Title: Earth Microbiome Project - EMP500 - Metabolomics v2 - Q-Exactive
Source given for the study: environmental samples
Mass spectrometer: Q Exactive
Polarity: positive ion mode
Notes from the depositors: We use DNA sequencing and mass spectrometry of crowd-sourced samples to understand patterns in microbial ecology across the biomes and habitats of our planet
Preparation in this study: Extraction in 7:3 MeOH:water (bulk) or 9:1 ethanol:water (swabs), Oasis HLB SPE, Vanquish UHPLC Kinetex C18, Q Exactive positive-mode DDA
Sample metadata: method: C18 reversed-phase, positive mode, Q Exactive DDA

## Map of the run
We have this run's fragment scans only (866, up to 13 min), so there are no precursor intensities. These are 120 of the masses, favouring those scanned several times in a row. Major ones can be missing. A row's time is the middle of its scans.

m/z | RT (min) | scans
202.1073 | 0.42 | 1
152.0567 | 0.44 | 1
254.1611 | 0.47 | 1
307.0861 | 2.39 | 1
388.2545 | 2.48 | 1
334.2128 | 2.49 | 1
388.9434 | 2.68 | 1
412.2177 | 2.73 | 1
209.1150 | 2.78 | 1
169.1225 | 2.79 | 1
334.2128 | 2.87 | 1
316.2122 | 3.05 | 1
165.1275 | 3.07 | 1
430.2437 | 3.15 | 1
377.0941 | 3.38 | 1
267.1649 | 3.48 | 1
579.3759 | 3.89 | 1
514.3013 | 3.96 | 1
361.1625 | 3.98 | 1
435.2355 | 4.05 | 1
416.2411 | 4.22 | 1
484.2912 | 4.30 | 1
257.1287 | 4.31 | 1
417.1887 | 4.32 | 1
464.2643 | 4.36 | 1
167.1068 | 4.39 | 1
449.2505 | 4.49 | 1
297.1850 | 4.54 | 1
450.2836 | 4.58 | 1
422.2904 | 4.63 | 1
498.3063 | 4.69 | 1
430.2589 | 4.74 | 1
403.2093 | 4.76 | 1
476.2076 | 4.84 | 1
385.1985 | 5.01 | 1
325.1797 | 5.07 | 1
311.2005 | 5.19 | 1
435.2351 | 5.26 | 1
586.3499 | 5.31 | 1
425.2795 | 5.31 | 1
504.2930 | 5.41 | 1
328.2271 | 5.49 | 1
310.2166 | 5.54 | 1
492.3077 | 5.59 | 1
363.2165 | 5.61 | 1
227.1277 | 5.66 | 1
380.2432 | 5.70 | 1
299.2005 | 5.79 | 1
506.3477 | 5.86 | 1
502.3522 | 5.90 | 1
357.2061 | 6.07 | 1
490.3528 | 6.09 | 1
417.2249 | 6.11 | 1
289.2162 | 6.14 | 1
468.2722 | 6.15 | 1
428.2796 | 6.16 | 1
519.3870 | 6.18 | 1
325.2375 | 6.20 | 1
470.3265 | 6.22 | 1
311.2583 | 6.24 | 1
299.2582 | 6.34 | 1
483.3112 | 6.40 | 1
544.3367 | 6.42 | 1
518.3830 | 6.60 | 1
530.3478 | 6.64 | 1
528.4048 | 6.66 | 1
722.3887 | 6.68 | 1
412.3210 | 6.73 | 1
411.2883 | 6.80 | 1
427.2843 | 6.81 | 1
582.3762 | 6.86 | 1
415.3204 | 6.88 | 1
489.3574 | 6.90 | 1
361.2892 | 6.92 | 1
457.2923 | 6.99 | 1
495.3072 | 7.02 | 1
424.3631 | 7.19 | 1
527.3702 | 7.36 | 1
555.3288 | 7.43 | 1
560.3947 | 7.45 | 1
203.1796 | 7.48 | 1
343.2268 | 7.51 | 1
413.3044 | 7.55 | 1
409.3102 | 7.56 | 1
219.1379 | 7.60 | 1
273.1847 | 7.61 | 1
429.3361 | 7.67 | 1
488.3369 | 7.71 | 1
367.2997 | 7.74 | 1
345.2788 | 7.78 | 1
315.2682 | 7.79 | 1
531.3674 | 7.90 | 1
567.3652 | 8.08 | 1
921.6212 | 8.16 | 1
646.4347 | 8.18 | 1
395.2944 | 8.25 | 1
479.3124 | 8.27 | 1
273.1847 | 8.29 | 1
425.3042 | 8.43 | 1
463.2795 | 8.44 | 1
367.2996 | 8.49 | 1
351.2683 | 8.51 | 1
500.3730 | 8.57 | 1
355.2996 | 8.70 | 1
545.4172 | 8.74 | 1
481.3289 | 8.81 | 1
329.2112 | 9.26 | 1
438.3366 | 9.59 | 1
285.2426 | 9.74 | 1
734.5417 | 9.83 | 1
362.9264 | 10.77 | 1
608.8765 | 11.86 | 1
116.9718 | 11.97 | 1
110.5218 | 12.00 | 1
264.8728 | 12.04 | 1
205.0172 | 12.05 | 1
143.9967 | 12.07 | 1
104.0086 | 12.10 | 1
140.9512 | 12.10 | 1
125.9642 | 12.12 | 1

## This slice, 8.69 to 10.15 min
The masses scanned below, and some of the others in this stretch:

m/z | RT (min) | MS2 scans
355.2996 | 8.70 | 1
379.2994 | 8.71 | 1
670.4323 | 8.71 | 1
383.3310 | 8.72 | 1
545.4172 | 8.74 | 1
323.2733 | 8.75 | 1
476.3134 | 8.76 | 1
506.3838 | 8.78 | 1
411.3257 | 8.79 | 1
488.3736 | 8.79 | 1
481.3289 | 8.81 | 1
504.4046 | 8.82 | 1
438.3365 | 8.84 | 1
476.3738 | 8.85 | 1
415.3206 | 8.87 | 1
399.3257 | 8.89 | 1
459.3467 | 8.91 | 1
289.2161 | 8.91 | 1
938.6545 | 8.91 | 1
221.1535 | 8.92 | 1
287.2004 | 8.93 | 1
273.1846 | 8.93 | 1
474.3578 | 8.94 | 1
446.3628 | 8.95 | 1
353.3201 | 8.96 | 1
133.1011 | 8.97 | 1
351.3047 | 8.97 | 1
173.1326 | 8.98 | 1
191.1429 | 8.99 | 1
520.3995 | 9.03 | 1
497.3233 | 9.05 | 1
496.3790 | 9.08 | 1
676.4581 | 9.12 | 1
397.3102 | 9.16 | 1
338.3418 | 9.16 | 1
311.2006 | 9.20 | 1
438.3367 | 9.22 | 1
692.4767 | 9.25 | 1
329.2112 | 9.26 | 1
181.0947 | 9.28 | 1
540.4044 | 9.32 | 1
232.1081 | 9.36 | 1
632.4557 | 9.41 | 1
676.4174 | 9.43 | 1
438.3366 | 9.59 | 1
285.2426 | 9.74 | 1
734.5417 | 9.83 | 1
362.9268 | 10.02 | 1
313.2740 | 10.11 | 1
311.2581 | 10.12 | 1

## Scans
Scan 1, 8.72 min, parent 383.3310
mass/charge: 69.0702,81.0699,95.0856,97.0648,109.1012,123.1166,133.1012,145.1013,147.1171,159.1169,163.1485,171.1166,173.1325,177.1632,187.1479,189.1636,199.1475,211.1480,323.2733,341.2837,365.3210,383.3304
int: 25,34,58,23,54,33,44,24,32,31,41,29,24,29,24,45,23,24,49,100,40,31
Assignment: The ion is C27H43O+. Estimated probability 0.99.
Fragment ions: 69.0702 C5H9+ | 81.0699 C6H9+ | 95.0856 C7H11+ | 97.0648 C6H9O+ | 109.1012 C8H13+ | 123.1166 C9H15+ | 145.1013 C11H13+ | 147.1171 C11H15+ | 159.1169 C12H15+ | 163.1485 C12H19+ | 171.1166 C13H15+ | 173.1325 C13H17+ | 177.1632 C13H21+ | 187.1479 C14H19+ | 189.1636 C14H21+ | 199.1475 C15H19+ | 211.1480 C16H19+ | 323.2733 C24H35+ | 341.2837 C24H37O+ | 365.3210 C27H41+ | 383.3304 C27H43O+ precursor

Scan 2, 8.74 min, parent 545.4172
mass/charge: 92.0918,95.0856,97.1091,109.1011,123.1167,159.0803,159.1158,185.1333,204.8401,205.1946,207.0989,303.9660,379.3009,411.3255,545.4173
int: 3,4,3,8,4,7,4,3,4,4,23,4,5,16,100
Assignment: Fragments with one fitting formula: 123.1167 C9H15+, 109.1011 C8H13+, 95.0856 C7H11+.

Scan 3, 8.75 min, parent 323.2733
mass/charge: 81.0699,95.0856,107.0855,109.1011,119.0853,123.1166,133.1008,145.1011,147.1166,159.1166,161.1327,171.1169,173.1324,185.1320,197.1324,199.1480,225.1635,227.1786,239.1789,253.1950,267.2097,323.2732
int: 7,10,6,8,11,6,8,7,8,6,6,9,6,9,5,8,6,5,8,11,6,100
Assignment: The ion is C24H35+. Estimated probability 0.93.
Fragment ions: 81.0699 C6H9+ | 95.0856 C7H11+ | 107.0855 C8H11+ | 109.1011 C8H13+ | 119.0853 C9H11+ | 123.1166 C9H15+ | 145.1011 C11H13+ | 147.1166 C11H15+ | 159.1166 C12H15+ | 161.1327 C12H17+ | 171.1169 C13H15+ | 173.1324 C13H17+ | 185.1320 C14H17+ | 197.1324 C15H17+ | 199.1480 C15H19+ | 225.1635 C17H21+ | 227.1786 C17H23+ | 239.1789 C18H23+ | 253.1950 C19H25+ | 323.2732 C24H35+ precursor

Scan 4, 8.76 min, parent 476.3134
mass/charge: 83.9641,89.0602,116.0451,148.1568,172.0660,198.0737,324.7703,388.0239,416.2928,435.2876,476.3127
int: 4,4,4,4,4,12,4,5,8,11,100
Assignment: Best ion formula, uncertain: C29H43NNaO3+. This ion alone may not settle the call.

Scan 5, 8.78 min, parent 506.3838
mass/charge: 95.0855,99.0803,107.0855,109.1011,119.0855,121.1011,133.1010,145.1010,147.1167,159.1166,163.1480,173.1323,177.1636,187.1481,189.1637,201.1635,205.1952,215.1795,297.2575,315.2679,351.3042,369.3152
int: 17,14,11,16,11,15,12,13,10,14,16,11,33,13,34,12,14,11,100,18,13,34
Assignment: The ion is C30H52NO5+. Estimated probability 0.99.
Fragment ions: 95.0855 C7H11+ | 99.0803 C6H11O+ | 107.0855 C8H11+ | 109.1011 C8H13+ | 119.0855 C9H11+ | 145.1010 C11H13+ | 147.1167 C11H15+ | 159.1166 C12H15+ | 163.1480 C12H19+ | 173.1323 C13H17+ | 177.1636 C13H21+ | 187.1481 C14H19+ | 189.1637 C14H21+ | 201.1635 C15H21+ | 205.1952 C15H25+ | 215.1795 C16H23+ | 297.2575 C22H33+ | 315.2679 C22H35O+ | 369.3152 C26H41O+

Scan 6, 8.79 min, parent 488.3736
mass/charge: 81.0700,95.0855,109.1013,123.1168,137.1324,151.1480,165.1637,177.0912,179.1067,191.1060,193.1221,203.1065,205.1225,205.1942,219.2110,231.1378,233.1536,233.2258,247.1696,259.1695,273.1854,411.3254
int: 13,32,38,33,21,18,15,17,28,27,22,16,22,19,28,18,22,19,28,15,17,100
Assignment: The ion is C30H50NO4+. Estimated probability 1.00.
Fragment ions: 81.0700 C6H9+ | 95.0855 C7H11+ | 109.1013 C8H13+ | 123.1168 C9H15+ | 137.1324 C10H17+ | 151.1480 C11H19+ | 165.1637 C12H21+ | 177.0912 C11H13O2+ | 179.1067 C11H15O2+ | 191.1060 C12H15O2+ | 193.1221 C12H17O2+ | 203.1065 C13H15O2+ | 205.1225 C13H17O2+ | 205.1942 C15H25+ | 219.2110 C16H27+ | 231.1378 C15H19O2+ | 233.1536 C15H21O2+ | 233.2258 C17H29+ | 247.1696 C16H23O2+ | 259.1695 C17H23O2+ | 273.1854 C18H25O2+ | 411.3254 C28H43O2+

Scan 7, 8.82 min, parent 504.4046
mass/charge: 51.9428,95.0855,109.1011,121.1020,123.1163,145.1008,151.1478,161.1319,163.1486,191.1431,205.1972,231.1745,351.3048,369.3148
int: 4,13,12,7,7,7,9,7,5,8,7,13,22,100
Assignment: Ion C31H54NO4+, likely [M+NH4]+ of C31H50O4; structure open. Estimated probability 0.95.
Fragment ions: 95.0855 C7H11+ | 109.1011 C8H13+ | 123.1163 C9H15+ | 145.1008 C11H13+ | 151.1478 C11H19+ | 161.1319 C12H17+ | 163.1486 C12H19+ | 191.1431 C13H19O+ | 231.1745 C16H23O+ | 369.3148 C26H41O+

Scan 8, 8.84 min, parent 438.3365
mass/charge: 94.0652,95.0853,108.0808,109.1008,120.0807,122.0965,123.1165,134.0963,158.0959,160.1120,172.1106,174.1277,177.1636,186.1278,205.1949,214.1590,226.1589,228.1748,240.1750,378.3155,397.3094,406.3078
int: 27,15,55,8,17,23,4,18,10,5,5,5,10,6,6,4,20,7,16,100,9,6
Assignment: The ion is C29H44NO2+. Estimated probability 0.99.
Fragment ions: 94.0652 C6H8N+ | 95.0853 C7H11+ | 108.0808 C7H10N+ | 109.1008 C8H13+ | 120.0807 C8H10N+ | 122.0965 C8H12N+ | 123.1165 C9H15+ | 134.0963 C9H12N+ | 158.0959 C11H12N+ | 160.1120 C11H14N+ | 174.1277 C12H16N+ | 177.1636 C13H21+ | 186.1278 C13H16N+ | 205.1949 C15H25+ | 214.1590 C15H20N+ | 226.1589 C16H20N+ | 228.1748 C16H22N+ | 240.1750 C17H22N+ | 378.3155 C27H40N+ | 397.3094 C27H41O2+

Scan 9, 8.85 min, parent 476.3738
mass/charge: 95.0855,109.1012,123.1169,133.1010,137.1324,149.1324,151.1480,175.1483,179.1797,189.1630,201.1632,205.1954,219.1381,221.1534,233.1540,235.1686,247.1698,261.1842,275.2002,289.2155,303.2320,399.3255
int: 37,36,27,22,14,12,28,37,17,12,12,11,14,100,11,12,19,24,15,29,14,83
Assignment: The ion is C29H50NO4+. Estimated probability 0.99.
Fragment ions: 95.0855 C7H11+ | 109.1012 C8H13+ | 123.1169 C9H15+ | 137.1324 C10H17+ | 149.1324 C11H17+ | 151.1480 C11H19+ | 175.1483 C13H19+ | 179.1797 C13H23+ | 189.1630 C14H21+ | 201.1632 C15H21+ | 205.1954 C15H25+ | 219.1381 C14H19O2+ | 221.1534 C14H21O2+ | 233.1540 C15H21O2+ | 235.1686 C15H23O2+ | 247.1698 C16H23O2+ | 261.1842 C17H25O2+ | 275.2002 C18H27O2+ | 289.2155 C19H29O2+ | 303.2320 C20H31O2+ | 399.3255 C27H43O2+

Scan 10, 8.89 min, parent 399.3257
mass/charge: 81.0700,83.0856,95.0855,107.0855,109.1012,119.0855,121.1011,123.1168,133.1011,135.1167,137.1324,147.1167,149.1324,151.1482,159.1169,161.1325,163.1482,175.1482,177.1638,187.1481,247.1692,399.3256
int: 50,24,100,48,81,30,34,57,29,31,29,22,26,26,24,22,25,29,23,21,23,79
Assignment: The ion is C27H43O2+. Estimated probability 1.00.
Fragment ions: 81.0700 C6H9+ | 83.0856 C6H11+ | 95.0855 C7H11+ | 107.0855 C8H11+ | 109.1012 C8H13+ | 119.0855 C9H11+ | 123.1168 C9H15+ | 135.1167 C10H15+ | 137.1324 C10H17+ | 147.1167 C11H15+ | 149.1324 C11H17+ | 151.1482 C11H19+ | 159.1169 C12H15+ | 161.1325 C12H17+ | 163.1482 C12H19+ | 175.1482 C13H19+ | 177.1638 C13H21+ | 187.1481 C14H19+ | 247.1692 C16H23O2+ | 399.3256 C27H43O2+ precursor

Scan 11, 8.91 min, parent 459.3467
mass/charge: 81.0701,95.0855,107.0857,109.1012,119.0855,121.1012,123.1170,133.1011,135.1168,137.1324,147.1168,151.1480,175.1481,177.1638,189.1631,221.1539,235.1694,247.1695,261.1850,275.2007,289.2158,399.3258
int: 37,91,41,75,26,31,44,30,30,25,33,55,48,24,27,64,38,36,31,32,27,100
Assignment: Ion C29H47O4+, likely [M+H]+ of C29H46O4; structure open. Estimated probability 0.82.
Fragment ions: 81.0701 C6H9+ | 95.0855 C7H11+ | 107.0857 C8H11+ | 109.1012 C8H13+ | 119.0855 C9H11+ | 123.1170 C9H15+ | 135.1168 C10H15+ | 137.1324 C10H17+ | 147.1168 C11H15+ | 151.1480 C11H19+ | 175.1481 C13H19+ | 177.1638 C13H21+ | 189.1631 C14H21+ | 221.1539 C14H21O2+ | 235.1694 C15H23O2+ | 247.1695 C16H23O2+ | 261.1850 C17H25O2+ | 275.2007 C18H27O2+ | 289.2158 C19H29O2+ | 399.3258 C27H43O2+

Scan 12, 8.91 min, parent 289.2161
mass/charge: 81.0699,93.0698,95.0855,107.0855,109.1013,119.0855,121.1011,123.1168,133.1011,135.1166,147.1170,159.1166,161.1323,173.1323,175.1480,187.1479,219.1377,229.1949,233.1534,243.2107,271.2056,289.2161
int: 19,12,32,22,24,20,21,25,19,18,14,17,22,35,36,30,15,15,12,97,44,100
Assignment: The ion is C19H29O2+. Estimated probability 1.00.
Fragment ions: 81.0699 C6H9+ | 93.0698 C7H9+ | 95.0855 C7H11+ | 107.0855 C8H11+ | 109.1013 C8H13+ | 119.0855 C9H11+ | 123.1168 C9H15+ | 135.1166 C10H15+ | 147.1170 C11H15+ | 159.1166 C12H15+ | 161.1323 C12H17+ | 173.1323 C13H17+ | 175.1480 C13H19+ | 187.1479 C14H19+ | 219.1377 C14H19O2+ | 229.1949 C17H25+ | 233.1534 C15H21O2+ | 243.2107 C18H27+ | 271.2056 C19H27O+ | 289.2161 C19H29O2+ precursor

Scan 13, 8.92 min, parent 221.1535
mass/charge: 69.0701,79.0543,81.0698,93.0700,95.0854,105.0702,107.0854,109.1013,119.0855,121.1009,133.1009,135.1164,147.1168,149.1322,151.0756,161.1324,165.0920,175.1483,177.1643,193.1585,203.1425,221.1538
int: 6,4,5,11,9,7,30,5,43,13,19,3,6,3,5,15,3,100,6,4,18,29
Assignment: The ion is C14H21O2+. Estimated probability 1.00.
Fragment ions: 69.0701 C5H9+ | 79.0543 C6H7+ | 81.0698 C6H9+ | 93.0700 C7H9+ | 95.0854 C7H11+ | 105.0702 C8H9+ | 107.0854 C8H11+ | 109.1013 C8H13+ | 119.0855 C9H11+ | 147.1168 C11H15+ | 151.0756 C9H11O2+ | 161.1324 C12H17+ | 175.1483 C13H19+ | 177.1643 C13H21+ | 193.1585 C13H21O+ | 203.1425 C14H19O+ | 221.1538 C14H21O2+ precursor

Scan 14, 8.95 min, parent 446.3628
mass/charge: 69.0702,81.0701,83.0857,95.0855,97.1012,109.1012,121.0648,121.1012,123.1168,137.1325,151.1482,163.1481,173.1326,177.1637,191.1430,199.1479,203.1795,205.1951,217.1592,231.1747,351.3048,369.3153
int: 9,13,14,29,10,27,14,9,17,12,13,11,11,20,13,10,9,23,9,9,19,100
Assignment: Ion C28H48NO3+, likely [M+NH4]+ of C28H44O3; structure open. Estimated probability 0.96.
Fragment ions: 69.0702 C5H9+ | 81.0701 C6H9+ | 83.0857 C6H11+ | 95.0855 C7H11+ | 97.1012 C7H13+ | 109.1012 C8H13+ | 121.0648 C8H9O+ | 123.1168 C9H15+ | 137.1325 C10H17+ | 151.1482 C11H19+ | 163.1481 C12H19+ | 173.1326 C13H17+ | 177.1637 C13H21+ | 191.1430 C13H19O+ | 199.1479 C15H19+ | 203.1795 C15H23+ | 205.1951 C15H25+ | 217.1592 C15H21O+ | 231.1747 C16H23O+ | 351.3048 C26H39+ | 369.3153 C26H41O+
Structure candidates for C28H44O3 [M+NH4]+, most likely first: CCC1(C)CCCC2(C)C1CCC1(C)C3CC=C(C(C)=O)CC3(C)C(OC(C)=O)CC21 (19%) | something else (81%)

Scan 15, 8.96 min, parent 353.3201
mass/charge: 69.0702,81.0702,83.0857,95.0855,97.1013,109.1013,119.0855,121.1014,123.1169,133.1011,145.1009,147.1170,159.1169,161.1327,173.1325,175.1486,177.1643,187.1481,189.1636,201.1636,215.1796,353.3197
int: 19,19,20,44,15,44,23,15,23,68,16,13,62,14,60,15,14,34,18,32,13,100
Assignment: The ion is C26H41+. Estimated probability 0.93. Likely class: Steroids and steroid derivatives.
Fragment ions: 69.0702 C5H9+ | 81.0702 C6H9+ | 83.0857 C6H11+ | 95.0855 C7H11+ | 97.1013 C7H13+ | 109.1013 C8H13+ | 119.0855 C9H11+ | 123.1169 C9H15+ | 145.1009 C11H13+ | 147.1170 C11H15+ | 159.1169 C12H15+ | 161.1327 C12H17+ | 173.1325 C13H17+ | 175.1486 C13H19+ | 177.1643 C13H21+ | 187.1481 C14H19+ | 189.1636 C14H21+ | 201.1636 C15H21+ | 215.1796 C16H23+ | 353.3197 C26H41+ precursor

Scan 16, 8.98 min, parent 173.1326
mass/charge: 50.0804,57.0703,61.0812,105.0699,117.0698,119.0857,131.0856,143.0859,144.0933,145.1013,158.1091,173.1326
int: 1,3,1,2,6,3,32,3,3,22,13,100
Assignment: The ion is C13H17+. Estimated probability 1.00.
Fragment ions: 57.0703 C4H9+ | 105.0699 C8H9+ | 117.0698 C9H9+ | 119.0857 C9H11+ | 131.0856 C10H11+ | 143.0859 C11H11+ | 144.0933 C11H12+• | 145.1013 C11H13+ | 158.1091 C12H14+• | 173.1326 C13H17+ precursor

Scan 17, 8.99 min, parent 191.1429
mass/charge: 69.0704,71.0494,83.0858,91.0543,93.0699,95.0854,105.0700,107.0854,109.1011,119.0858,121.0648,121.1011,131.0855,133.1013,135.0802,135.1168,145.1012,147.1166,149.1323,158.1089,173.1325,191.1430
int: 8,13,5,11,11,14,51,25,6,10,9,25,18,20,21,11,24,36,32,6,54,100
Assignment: The ion is C13H19O+. Estimated probability 1.00.
Fragment ions: 69.0704 C5H9+ | 71.0494 C4H7O+ | 83.0858 C6H11+ | 91.0543 C7H7+ | 93.0699 C7H9+ | 95.0854 C7H11+ | 105.0700 C8H9+ | 107.0854 C8H11+ | 109.1011 C8H13+ | 119.0858 C9H11+ | 121.0648 C8H9O+ | 131.0855 C10H11+ | 135.0802 C9H11O+ | 135.1168 C10H15+ | 145.1012 C11H13+ | 147.1166 C11H15+ | 149.1323 C11H17+ | 158.1089 C12H14+• | 173.1325 C13H17+ | 191.1430 C13H19O+ precursor

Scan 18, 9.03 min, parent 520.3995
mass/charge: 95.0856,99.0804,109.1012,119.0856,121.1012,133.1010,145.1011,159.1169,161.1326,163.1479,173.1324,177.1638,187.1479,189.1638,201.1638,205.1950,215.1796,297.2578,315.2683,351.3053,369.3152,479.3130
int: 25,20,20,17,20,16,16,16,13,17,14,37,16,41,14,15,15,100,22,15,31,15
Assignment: Ion C31H54NO5+, likely [M+NH4]+ of C31H50O5; structure open. Estimated probability 0.80.
Fragment ions: 95.0856 C7H11+ | 99.0804 C6H11O+ | 109.1012 C8H13+ | 119.0856 C9H11+ | 145.1011 C11H13+ | 159.1169 C12H15+ | 161.1326 C12H17+ | 163.1479 C12H19+ | 173.1324 C13H17+ | 177.1638 C13H21+ | 187.1479 C14H19+ | 189.1638 C14H21+ | 201.1638 C15H21+ | 205.1950 C15H25+ | 215.1796 C16H23+ | 297.2578 C22H33+ | 315.2683 C22H35O+ | 369.3152 C26H41O+

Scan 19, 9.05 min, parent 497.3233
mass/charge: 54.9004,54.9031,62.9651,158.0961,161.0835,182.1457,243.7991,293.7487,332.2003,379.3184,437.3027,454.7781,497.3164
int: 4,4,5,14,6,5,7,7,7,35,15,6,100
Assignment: Losses from the precursor: C2H4O2 to 437.3027. Fragments with one fitting formula: 158.0961 C11H12N+.

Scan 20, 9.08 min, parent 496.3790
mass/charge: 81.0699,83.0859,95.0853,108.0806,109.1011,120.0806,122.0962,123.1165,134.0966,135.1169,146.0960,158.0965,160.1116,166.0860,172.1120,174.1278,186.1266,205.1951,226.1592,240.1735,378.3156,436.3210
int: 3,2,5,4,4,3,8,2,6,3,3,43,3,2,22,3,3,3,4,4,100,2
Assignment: The ion is C32H50NO3+. Estimated probability 0.96.
Fragment ions: 95.0853 C7H11+ | 122.0962 C8H12N+ | 134.0966 C9H12N+ | 158.0965 C11H12N+ | 172.1120 C12H14N+ | 378.3156 C27H40N+

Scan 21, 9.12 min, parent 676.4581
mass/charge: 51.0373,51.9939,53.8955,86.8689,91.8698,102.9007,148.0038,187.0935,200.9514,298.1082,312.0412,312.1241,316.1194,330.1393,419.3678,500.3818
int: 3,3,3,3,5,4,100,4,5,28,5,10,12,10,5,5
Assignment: Best ion formula, uncertain: C37H67NNaO6S+. Estimated probability 0.52.
Fragment ions: 316.1194 C12H23NNaO5S+ | 419.3678 C26H52NaS+

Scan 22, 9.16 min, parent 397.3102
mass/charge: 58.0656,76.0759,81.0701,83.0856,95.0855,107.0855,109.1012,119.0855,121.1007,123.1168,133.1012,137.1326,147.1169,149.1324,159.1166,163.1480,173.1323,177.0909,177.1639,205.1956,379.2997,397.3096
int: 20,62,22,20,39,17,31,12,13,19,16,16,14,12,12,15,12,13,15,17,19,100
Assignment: Best ion formula, uncertain: C27H41O2+. Estimated probability 0.85.
Fragment ions: 81.0701 C6H9+ | 83.0856 C6H11+ | 95.0855 C7H11+ | 107.0855 C8H11+ | 109.1012 C8H13+ | 119.0855 C9H11+ | 123.1168 C9H15+ | 137.1326 C10H17+ | 147.1169 C11H15+ | 149.1324 C11H17+ | 159.1166 C12H15+ | 163.1480 C12H19+ | 173.1323 C13H17+ | 177.0909 C11H13O2+ | 177.1639 C13H21+ | 205.1956 C15H25+ | 379.2997 C27H39O+ | 397.3096 C27H41O2+ precursor

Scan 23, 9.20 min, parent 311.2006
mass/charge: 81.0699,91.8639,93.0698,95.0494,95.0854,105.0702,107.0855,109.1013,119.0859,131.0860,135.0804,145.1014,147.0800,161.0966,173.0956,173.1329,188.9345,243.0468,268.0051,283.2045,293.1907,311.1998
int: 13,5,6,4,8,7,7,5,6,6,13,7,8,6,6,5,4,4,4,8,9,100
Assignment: The ion is C21H27O2+. Estimated probability 1.00.
Fragment ions: 81.0699 C6H9+ | 93.0698 C7H9+ | 95.0494 C6H7O+ | 95.0854 C7H11+ | 105.0702 C8H9+ | 107.0855 C8H11+ | 109.1013 C8H13+ | 119.0859 C9H11+ | 131.0860 C10H11+ | 135.0804 C9H11O+ | 145.1014 C11H13+ | 147.0800 C10H11O+ | 161.0966 C11H13O+ | 173.0956 C12H13O+ | 173.1329 C13H17+ | 283.2045 C20H27O+ | 293.1907 C21H25O+ | 311.1998 C21H27O2+ precursor

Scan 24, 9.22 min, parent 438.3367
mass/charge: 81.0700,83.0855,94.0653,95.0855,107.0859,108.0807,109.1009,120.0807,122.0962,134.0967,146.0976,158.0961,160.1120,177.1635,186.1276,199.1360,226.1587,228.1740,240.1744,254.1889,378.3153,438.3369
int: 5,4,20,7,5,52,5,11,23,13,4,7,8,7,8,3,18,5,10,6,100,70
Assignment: The ion is C29H44NO2+. Estimated probability 0.99.
Fragment ions: 81.0700 C6H9+ | 94.0653 C6H8N+ | 95.0855 C7H11+ | 107.0859 C8H11+ | 108.0807 C7H10N+ | 109.1009 C8H13+ | 120.0807 C8H10N+ | 122.0962 C8H12N+ | 134.0967 C9H12N+ | 158.0961 C11H12N+ | 160.1120 C11H14N+ | 177.1635 C13H21+ | 186.1276 C13H16N+ | 226.1587 C16H20N+ | 228.1740 C16H22N+ | 240.1744 C17H22N+ | 378.3153 C27H40N+ | 438.3369 C29H44NO2+ precursor

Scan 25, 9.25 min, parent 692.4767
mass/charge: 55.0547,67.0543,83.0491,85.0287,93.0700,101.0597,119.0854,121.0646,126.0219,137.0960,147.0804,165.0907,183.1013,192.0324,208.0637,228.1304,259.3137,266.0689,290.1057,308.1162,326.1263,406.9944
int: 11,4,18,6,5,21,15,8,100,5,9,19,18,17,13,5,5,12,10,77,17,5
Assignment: Tentative formulas, best first: C36H70NO9S+ 0.73. Under C36H70NO9S+: assigned ions: 326.1263 C12H24NO7S+, 308.1162 C12H22NO6S+, 290.1057 C12H20NO5S+, 266.0689 C9H16NO6S+, 208.0637 C7H14NO4S+, 192.0324 C6H10NO4S+, 183.1013 C10H15O3+, 165.0907 C10H13O2+, 147.0804 C10H11O+, 137.0960 C9H13O+, 126.0219 C2H8NO3S+, 121.0646 C8H9O+, 119.0854 C9H11+, 101.0597 C5H9O2+, 93.0700 C7H9+, 85.0287 C4H5O2+, 83.0491 C5H7O+, 67.0543 C5H7+, 55.0547 C4H7+.

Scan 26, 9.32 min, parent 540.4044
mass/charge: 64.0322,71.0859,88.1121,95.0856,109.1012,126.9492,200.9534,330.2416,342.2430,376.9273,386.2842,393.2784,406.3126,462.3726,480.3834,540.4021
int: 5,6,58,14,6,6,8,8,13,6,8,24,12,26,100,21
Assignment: Ion C34H54NO4+, likely [M+H]+ of C34H53NO4; structure open. Estimated probability 0.74.
Fragment ions: 71.0859 C5H11+ | 88.1121 C5H14N+ | 95.0856 C7H11+ | 109.1012 C8H13+ | 330.2416 C21H32NO2+ | 342.2430 C22H32NO2+ | 393.2784 C27H37O2+ | 462.3726 C32H48NO+ | 480.3834 C32H50NO2+ | 540.4021 C34H54NO4+ precursor

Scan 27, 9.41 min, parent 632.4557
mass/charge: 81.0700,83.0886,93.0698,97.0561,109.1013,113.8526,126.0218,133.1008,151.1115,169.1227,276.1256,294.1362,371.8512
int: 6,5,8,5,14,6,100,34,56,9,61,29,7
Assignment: Tentative formulas, best first: C34H66NO7S+ 0.80. Top candidate: [M+H]+ of C34H65NO7S. Under C34H66NO7S+: assigned product ions: 294.1362 C12H24NO5S+, 276.1256 C12H22NO4S+, 169.1227 C10H17O2+, 151.1115 C10H15O+, 126.0218 C2H8NO3S+, 109.1013 C8H13+, 93.0698 C7H9+, 81.0700 C6H9+.

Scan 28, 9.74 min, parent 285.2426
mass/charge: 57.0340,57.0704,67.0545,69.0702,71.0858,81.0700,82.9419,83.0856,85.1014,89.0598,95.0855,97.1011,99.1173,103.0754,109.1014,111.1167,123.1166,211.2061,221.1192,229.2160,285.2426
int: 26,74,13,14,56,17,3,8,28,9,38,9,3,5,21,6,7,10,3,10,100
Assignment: The ion is C17H33O3+. Estimated probability 1.00.
Fragment ions: 57.0340 C3H5O+ | 57.0704 C4H9+ | 67.0545 C5H7+ | 69.0702 C5H9+ | 71.0858 C5H11+ | 81.0700 C6H9+ | 83.0856 C6H11+ | 85.1014 C6H13+ | 95.0855 C7H11+ | 97.1011 C7H13+ | 99.1173 C7H15+ | 103.0754 C5H11O2+ | 109.1014 C8H13+ | 111.1167 C8H15+ | 123.1166 C9H15+ | 211.2061 C14H27O+ | 229.2160 C14H29O2+ | 285.2426 C17H33O3+ precursor

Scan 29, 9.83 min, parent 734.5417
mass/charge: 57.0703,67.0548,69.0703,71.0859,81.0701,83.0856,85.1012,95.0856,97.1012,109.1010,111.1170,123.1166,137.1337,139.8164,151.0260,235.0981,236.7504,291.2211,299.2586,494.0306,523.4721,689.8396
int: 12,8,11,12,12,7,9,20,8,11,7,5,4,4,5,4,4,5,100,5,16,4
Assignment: Ion C39H76NO11+, likely [M+NH4]+ of C39H72O11; structure open. Estimated probability 0.96.
Fragment ions: 57.0703 C4H9+ | 67.0548 C5H7+ | 69.0703 C5H9+ | 71.0859 C5H11+ | 81.0701 C6H9+ | 83.0856 C6H11+ | 85.1012 C6H13+ | 95.0856 C7H11+ | 97.1012 C7H13+ | 109.1010 C8H13+ | 111.1170 C8H15+ | 123.1166 C9H15+ | 299.2586 C18H35O3+ | 523.4721 C33H63O4+
Structure candidates for C39H72O11 [M+NH4]+, most likely first: CCCCCCCCCCCCCCC(=O)OCC(COC1OC(C(=O)O)C(O)C(O)C1O)OC(=O)CCCCCCCCCCCCCC (49%) | something else (51%)

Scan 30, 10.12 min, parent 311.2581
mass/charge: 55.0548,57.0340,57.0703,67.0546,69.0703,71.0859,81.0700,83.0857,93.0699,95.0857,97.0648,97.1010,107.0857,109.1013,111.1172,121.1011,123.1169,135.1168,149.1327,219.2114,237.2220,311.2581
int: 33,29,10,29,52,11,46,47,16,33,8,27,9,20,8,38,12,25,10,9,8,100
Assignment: Ion C19H35O3+, likely [M+H-H2O]+ of C19H36O4; structure open. Estimated probability 0.89. Likely class: Glycerolipids.
Fragment ions: 55.0548 C4H7+ | 57.0340 C3H5O+ | 57.0703 C4H9+ | 67.0546 C5H7+ | 69.0703 C5H9+ | 71.0859 C5H11+ | 81.0700 C6H9+ | 83.0857 C6H11+ | 93.0699 C7H9+ | 95.0857 C7H11+ | 97.0648 C6H9O+ | 97.1010 C7H13+ | 107.0857 C8H11+ | 109.1013 C8H13+ | 111.1172 C8H15+ | 123.1169 C9H15+ | 135.1168 C10H15+ | 149.1327 C11H17+ | 219.2114 C16H27+ | 237.2220 C16H29O+ | 311.2581 C19H35O3+ precursor

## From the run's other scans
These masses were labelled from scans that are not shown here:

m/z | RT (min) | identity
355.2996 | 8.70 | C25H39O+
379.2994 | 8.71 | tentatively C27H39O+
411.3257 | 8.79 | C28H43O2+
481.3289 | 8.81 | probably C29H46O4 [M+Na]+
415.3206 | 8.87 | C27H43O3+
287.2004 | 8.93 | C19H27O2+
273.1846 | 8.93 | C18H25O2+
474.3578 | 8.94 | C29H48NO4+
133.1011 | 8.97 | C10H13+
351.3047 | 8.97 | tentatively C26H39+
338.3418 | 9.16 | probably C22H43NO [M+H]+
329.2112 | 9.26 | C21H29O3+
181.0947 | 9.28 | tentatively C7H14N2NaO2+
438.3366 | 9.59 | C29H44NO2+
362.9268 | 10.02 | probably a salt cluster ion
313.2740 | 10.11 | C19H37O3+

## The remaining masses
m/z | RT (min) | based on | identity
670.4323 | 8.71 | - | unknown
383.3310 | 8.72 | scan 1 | C27H43O+
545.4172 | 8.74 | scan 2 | unknown
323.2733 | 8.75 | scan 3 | C24H35+
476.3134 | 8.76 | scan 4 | tentatively C29H43NNaO3+
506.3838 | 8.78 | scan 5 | C30H52NO5+
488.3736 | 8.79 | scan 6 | C30H50NO4+
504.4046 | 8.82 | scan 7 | probably C31H50O4 [M+NH4]+
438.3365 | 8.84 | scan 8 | C29H44NO2+
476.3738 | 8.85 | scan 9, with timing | probably [M+NH4]+ of the molecule that gives 459.3467 (C29H46O4)
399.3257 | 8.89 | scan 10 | C27H43O2+
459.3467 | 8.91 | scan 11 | probably C29H46O4 [M+H]+
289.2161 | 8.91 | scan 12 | C19H29O2+
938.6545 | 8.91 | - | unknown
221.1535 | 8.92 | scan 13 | C14H21O2+
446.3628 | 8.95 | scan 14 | probably C28H44O3 [M+NH4]+
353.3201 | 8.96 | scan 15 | C26H41+
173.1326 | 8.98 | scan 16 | C13H17+
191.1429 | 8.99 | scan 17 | C13H19O+
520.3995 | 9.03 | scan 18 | probably C31H50O5 [M+NH4]+
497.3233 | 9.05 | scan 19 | unknown
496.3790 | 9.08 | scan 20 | C32H50NO3+
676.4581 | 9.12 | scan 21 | tentatively C37H67NNaO6S+
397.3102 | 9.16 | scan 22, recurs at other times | tentatively C27H41O2+ (perhaps background, or a peak's tail)
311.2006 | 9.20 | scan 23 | C21H27O2+
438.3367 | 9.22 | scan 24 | C29H44NO2+
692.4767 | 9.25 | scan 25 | unknown
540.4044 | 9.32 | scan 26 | probably C34H53NO4 [M+H]+
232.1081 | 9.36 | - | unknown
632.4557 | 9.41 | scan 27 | unknown
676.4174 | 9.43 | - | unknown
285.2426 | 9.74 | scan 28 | C17H33O3+
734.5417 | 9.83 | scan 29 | probably C39H72O11 [M+NH4]+
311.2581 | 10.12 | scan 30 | probably C19H36O4 [M+H-H2O]+

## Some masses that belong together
- At 8.91 min, 2 masses probably come from one molecule, C29H46O4: 459.3467 [M+H]+ and 476.3738 [M+NH4]+.